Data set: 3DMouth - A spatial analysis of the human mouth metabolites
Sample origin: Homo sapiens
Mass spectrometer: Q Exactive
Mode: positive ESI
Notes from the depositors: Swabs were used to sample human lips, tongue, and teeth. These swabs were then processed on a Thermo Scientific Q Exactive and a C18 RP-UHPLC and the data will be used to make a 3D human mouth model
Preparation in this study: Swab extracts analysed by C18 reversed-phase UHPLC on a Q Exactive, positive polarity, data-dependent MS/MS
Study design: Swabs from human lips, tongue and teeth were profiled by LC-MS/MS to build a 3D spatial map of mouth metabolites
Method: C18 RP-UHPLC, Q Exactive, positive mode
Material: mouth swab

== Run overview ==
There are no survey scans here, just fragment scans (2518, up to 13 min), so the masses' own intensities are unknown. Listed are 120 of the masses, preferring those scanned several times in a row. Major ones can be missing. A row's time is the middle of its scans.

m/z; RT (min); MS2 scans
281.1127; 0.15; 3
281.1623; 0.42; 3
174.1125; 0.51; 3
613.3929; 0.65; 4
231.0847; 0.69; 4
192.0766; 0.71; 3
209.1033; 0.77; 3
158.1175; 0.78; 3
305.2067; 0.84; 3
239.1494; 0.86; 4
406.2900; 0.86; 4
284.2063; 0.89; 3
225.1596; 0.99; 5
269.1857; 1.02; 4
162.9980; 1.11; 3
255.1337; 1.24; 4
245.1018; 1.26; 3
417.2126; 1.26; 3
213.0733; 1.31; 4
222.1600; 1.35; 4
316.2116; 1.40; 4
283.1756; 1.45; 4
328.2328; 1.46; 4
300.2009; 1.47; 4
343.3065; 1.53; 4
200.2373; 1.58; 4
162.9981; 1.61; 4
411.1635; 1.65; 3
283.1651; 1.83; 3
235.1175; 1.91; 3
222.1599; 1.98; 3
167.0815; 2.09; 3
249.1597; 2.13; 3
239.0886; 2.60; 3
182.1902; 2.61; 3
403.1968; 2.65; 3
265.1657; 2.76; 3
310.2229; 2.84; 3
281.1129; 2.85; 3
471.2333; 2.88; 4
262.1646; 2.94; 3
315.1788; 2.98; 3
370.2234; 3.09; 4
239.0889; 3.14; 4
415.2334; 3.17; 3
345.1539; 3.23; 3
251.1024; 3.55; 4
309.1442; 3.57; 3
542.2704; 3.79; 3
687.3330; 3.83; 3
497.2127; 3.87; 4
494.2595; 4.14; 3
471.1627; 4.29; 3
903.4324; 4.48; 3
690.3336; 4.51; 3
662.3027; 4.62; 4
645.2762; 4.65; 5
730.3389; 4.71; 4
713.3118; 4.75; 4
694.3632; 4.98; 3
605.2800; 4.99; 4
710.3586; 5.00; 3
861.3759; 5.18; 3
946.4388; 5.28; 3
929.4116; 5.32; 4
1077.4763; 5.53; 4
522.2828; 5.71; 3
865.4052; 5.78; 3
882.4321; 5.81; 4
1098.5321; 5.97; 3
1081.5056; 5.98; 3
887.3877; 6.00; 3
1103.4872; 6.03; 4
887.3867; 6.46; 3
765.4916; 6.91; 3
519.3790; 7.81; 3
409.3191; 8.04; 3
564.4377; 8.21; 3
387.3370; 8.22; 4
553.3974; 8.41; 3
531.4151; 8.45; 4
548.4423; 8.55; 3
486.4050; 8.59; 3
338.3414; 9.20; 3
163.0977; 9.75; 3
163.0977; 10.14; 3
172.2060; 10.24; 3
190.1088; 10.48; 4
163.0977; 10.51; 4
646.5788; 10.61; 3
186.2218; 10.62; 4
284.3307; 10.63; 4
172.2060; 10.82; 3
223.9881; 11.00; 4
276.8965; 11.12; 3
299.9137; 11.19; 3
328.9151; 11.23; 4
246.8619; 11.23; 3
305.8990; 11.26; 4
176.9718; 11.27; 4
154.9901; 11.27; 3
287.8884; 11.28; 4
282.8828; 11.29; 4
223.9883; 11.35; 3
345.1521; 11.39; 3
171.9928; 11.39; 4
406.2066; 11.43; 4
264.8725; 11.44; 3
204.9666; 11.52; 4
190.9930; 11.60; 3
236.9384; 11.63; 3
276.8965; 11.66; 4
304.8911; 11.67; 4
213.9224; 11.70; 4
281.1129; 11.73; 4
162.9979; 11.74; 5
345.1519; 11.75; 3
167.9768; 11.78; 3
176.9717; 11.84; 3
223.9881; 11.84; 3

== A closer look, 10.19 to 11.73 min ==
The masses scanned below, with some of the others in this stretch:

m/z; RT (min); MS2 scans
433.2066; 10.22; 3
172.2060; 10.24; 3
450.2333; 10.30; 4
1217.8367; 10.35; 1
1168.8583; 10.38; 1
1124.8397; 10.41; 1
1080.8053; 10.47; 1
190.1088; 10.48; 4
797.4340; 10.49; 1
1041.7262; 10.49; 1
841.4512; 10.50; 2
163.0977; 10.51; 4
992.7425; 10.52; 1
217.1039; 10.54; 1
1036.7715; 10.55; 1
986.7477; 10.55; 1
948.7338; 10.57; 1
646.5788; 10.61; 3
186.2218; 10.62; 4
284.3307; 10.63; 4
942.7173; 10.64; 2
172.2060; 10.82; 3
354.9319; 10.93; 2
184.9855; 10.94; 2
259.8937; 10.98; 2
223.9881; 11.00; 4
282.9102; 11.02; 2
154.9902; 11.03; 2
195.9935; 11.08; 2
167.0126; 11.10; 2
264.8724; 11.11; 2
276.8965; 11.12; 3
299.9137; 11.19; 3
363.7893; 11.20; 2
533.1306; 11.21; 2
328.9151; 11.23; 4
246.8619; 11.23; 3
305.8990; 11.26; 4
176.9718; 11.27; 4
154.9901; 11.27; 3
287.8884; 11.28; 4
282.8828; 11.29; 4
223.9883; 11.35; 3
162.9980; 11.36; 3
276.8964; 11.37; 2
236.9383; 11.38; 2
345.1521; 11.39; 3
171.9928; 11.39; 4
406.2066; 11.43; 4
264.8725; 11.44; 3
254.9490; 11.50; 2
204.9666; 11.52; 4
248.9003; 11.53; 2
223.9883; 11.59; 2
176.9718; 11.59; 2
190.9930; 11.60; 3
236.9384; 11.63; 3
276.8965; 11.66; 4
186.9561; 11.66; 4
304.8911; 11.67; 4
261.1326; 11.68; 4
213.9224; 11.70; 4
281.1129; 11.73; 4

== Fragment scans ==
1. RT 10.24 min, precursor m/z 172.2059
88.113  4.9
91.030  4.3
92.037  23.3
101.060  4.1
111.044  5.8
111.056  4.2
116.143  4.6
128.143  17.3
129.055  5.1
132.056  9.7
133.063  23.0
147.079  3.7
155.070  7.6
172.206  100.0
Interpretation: Ion formula probably C11H26N+. The call may need more than this one scan.

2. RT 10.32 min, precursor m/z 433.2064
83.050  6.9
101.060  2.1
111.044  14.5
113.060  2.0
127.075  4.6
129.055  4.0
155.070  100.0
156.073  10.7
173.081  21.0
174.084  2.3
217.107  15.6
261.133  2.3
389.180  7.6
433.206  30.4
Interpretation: [M+H]+ of C20H32O10; best candidate, uncertain: 1,4,7,14,17,20-hexaoxacyclohexacosane-8,13,21,26-tetrone, O=C1CCCCC(=O)OCCOCCOC(=O)CCCCC(=O)OCCOCCO1.
Structure candidates for C20H32O10 [M+H]+, most likely first: 1,4,7,14,17,20-hexaoxacyclohexacosane-8,13,21,26-tetrone, O=C1CCCCC(=O)OCCOCCOC(=O)CCCCC(=O)OCCOCCO1 0.67; none of these 0.33
Peak formulas, by exact mass: 83.050 C5H7O+; 111.044 C6H7O2+; 127.075 C7H11O2+; 129.055 C6H9O3+; 217.107 C10H17O5+; 389.180 C18H29O9+; 433.206 C20H33O10+ (precursor)

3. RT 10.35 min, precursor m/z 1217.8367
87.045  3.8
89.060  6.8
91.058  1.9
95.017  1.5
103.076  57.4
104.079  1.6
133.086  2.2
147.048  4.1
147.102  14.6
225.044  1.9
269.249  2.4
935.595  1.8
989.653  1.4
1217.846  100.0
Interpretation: Low-mass fragments fit 89.060 C4H9O2+, 87.045 C4H7O2+.

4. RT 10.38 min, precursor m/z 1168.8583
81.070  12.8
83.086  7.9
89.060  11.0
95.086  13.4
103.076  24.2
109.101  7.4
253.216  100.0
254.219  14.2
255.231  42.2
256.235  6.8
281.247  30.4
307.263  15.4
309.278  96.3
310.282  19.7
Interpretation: Low-mass fragments fit 89.060 C4H9O2+, 83.086 C6H11+.

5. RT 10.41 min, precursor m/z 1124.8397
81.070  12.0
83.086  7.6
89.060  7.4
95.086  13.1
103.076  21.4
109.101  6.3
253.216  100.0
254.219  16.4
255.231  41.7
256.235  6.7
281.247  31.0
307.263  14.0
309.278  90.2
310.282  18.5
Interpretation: Low-mass fragments fit 89.060 C4H9O2+, 83.086 C6H11+.

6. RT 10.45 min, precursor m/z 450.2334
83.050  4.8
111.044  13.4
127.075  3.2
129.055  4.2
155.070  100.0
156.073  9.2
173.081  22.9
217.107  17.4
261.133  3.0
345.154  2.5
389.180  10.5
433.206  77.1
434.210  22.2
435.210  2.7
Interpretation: Likely 1,4,7,14,17,20-hexaoxacyclohexacosane-8,13,21,26-tetrone, O=C1CCCCC(=O)OCCOCCOC(=O)CCCCC(=O)OCCOCCO1 (C20H32O10, [M+NH4]+).
Structure candidates for C20H32O10 [M+NH4]+, most likely first: 1,4,7,14,17,20-hexaoxacyclohexacosane-8,13,21,26-tetrone, O=C1CCCCC(=O)OCCOCCOC(=O)CCCCC(=O)OCCOCCO1 0.74; none of these 0.26
Peak formulas, by exact mass: 83.050 C5H7O+; 111.044 C6H7O2+; 129.055 C6H9O3+; 217.107 C10H17O5+; 389.180 C18H29O9+; 433.206 C20H33O10+

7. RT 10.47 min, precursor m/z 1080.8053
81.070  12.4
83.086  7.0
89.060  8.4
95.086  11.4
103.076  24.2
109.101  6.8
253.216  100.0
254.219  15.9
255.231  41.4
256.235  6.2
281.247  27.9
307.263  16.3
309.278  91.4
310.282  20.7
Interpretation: Low-mass fragments fit 89.060 C4H9O2+, 83.086 C6H11+.

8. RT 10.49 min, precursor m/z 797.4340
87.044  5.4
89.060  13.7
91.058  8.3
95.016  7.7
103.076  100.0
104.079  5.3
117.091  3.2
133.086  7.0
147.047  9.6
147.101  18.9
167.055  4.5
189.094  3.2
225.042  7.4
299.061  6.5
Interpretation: Low-mass fragments fit 89.060 C4H9O2+, 87.044 C4H7O2+.

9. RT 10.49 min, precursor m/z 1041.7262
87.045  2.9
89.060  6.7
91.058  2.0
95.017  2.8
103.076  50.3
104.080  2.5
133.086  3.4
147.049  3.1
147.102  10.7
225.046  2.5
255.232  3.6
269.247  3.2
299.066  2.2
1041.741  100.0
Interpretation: Low-mass fragments fit 89.060 C4H9O2+, 87.045 C4H7O2+.

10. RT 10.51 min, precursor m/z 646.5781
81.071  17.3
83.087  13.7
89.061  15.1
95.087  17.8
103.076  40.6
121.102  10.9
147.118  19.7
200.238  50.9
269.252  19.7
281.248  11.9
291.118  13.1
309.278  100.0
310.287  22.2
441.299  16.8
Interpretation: Ion formula probably C41H76NO4+. A better scan would help confirm this.
Peak formulas, by exact mass: 81.071 C6H9+; 83.087 C6H11+; 95.087 C7H11+; 103.076 C5H11O2+; 121.102 C9H13+; 147.118 C11H15+; 200.238 C13H30N+; 281.248 C18H33O2+; 309.278 C20H37O2+

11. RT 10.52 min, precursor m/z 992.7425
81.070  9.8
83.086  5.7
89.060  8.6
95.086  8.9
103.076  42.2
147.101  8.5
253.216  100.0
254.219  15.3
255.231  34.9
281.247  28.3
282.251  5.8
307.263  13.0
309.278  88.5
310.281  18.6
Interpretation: Low-mass fragments fit 89.060 C4H9O2+, 83.086 C6H11+.

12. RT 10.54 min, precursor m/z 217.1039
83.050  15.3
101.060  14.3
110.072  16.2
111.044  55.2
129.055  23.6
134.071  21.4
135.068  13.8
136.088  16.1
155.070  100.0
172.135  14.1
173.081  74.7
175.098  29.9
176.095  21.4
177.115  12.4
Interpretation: Ion formula probably C9H14N4NaO+. A better scan would help confirm this.
Peak formulas, by exact mass: 83.050 C5H7O+; 110.072 C5H8N3+; 134.071 C7H8N3+; 135.068 C6H7N4+; 136.088 C7H10N3+; 177.115 C9H13N4+

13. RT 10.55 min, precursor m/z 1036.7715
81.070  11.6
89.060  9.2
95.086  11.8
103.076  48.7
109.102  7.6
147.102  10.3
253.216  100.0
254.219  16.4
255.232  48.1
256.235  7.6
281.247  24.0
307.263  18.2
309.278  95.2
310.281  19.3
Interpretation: Low-mass fragments fit 89.060 C4H9O2+.

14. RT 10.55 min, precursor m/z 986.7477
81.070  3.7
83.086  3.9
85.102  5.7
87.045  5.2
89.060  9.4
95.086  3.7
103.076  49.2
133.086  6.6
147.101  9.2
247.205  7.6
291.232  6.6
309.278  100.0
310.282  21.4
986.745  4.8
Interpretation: Ion formula probably C55H104NO13+.
Structure candidates for C55H100O13 [M+NH4]+, most likely first: CCCCCCCCC=CCCCCCCCC(=O)OCCOCCOCCOCCOCCOCCOCCOCCOCCOCCOCCOc1ccc(CCCCCCCCC)cc1 (in silico) 0.17; none of these 0.83
Peak formulas, by exact mass: 85.102 C6H13+; 87.045 C4H7O2+; 103.076 C5H11O2+; 147.101 C7H15O3+; 247.205 C17H27O+; 291.232 C19H31O2+; 309.278 C20H37O2+; 986.745 C55H104NO13+ (precursor)

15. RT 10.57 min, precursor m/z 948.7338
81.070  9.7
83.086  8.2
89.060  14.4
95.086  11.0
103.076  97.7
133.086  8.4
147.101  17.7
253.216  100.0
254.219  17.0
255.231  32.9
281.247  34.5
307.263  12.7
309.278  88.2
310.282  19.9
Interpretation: Low-mass fragments fit 89.060 C4H9O2+, 83.086 C6H11+.

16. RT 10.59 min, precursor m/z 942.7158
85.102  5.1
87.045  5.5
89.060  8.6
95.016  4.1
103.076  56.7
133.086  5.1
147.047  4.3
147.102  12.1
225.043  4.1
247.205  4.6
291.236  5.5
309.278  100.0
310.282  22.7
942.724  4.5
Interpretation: Low-mass fragments fit 89.060 C4H9O2+, 87.045 C4H7O2+, 85.102 C6H13+.

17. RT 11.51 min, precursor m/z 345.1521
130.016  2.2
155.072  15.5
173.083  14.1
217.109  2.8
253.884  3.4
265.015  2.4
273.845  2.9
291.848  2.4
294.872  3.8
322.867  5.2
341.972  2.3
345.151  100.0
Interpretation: Ion formula probably C16H25O8+. This ion alone may not settle the call.
Peak formulas, by exact mass: 217.109 C10H17O5+; 345.151 C16H25O8+ (precursor)

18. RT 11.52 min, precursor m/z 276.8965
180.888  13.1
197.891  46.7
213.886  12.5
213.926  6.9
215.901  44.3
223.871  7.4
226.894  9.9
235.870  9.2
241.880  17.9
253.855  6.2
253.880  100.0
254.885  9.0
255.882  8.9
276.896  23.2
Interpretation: Likely inorganic or metal-containing ion.

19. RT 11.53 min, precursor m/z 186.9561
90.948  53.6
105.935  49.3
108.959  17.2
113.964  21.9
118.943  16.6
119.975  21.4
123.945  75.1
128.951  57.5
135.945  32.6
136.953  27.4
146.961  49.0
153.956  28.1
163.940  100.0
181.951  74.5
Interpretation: Likely inorganic or metal-containing ion.

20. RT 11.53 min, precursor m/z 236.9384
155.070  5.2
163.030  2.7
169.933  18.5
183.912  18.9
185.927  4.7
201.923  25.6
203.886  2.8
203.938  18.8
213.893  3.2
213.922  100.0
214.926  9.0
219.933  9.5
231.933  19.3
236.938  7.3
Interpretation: Likely inorganic or metal-containing ion.

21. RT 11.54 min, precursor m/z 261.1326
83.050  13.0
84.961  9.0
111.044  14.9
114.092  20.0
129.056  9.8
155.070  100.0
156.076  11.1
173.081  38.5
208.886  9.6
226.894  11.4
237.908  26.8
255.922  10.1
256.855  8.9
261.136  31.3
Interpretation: Likely magnesium adduct ion: MgC12H19N3O2+.

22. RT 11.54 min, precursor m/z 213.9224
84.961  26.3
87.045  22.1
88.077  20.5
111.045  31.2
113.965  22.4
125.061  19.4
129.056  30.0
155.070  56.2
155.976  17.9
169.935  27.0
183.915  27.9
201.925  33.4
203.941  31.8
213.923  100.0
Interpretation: Likely iron adduct ion: FeC5H3N2O2Cl+.

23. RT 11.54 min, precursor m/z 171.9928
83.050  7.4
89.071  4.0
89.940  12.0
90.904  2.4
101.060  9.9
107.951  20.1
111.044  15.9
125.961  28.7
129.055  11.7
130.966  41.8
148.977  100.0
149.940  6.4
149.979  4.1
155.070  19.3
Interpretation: Likely inorganic or metal-containing ion.

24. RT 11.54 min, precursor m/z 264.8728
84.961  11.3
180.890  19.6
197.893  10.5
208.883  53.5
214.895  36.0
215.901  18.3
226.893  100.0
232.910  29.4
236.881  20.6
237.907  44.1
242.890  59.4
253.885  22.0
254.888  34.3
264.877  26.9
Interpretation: Likely inorganic or metal-containing ion.

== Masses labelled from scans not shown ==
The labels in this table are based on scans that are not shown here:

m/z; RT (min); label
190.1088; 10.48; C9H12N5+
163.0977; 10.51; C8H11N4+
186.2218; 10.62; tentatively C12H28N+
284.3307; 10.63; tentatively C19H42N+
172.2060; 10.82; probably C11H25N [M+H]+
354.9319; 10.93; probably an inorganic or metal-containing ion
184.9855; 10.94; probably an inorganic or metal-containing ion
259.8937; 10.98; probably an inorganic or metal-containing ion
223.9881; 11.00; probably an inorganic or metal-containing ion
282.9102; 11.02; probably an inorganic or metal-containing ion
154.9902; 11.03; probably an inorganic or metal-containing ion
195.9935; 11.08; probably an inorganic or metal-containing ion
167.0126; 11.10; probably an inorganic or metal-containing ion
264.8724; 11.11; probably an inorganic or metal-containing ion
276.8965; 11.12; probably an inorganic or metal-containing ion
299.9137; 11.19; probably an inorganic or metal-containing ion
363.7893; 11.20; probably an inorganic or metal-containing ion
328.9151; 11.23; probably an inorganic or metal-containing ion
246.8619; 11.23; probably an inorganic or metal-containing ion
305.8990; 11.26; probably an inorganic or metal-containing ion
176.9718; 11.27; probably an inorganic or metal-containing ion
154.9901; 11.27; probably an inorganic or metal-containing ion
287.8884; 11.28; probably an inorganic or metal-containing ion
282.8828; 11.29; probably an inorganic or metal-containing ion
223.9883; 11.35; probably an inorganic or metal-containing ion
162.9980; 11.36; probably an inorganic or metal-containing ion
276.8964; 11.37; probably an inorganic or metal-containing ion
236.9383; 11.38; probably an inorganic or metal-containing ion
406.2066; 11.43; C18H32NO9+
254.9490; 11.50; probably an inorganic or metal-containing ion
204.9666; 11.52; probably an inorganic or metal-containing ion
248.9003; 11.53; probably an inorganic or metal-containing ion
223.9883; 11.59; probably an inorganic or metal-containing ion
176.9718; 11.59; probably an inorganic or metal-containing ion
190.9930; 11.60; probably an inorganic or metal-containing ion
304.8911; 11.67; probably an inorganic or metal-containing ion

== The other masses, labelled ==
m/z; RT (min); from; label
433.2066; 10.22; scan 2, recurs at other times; tentatively 1,4,7,14,17,20-hexaoxacyclohexacosane-8,13,21,26-tetrone, C20H32O10 [M+H]+, usually a lab contaminant (perhaps background, or a peak's tail)
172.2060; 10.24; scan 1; tentatively C11H26N+
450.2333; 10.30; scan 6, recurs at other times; likely 1,4,7,14,17,20-hexaoxacyclohexacosane-8,13,21,26-tetrone, C20H32O10 [M+NH4]+, usually a lab contaminant (perhaps background, or a peak's tail)
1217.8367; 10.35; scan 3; unlabelled
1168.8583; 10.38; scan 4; unlabelled
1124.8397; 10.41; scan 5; unlabelled
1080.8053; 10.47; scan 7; unlabelled
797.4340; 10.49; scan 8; unlabelled
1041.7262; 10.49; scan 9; unlabelled
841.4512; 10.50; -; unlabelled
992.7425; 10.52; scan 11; unlabelled
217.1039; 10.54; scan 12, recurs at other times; tentatively C9H14N4NaO+ (perhaps background, or a peak's tail)
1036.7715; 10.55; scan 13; unlabelled
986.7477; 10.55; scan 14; tentatively C55H104NO13+
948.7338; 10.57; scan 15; unlabelled
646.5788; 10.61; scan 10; tentatively C41H76NO4+
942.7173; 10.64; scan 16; unlabelled
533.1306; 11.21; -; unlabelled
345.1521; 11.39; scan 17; tentatively C16H25O8+
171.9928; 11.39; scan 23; probably an inorganic or metal-containing ion
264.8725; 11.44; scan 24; probably an inorganic or metal-containing ion
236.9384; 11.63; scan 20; probably an inorganic or metal-containing ion
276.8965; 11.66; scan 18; probably an inorganic or metal-containing ion
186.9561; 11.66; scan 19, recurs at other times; probably an inorganic or metal-containing ion (perhaps background, or a peak's tail)
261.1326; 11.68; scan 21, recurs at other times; probably a magnesium adduct ion (perhaps background, or a peak's tail)
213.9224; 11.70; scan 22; probably an iron adduct ion
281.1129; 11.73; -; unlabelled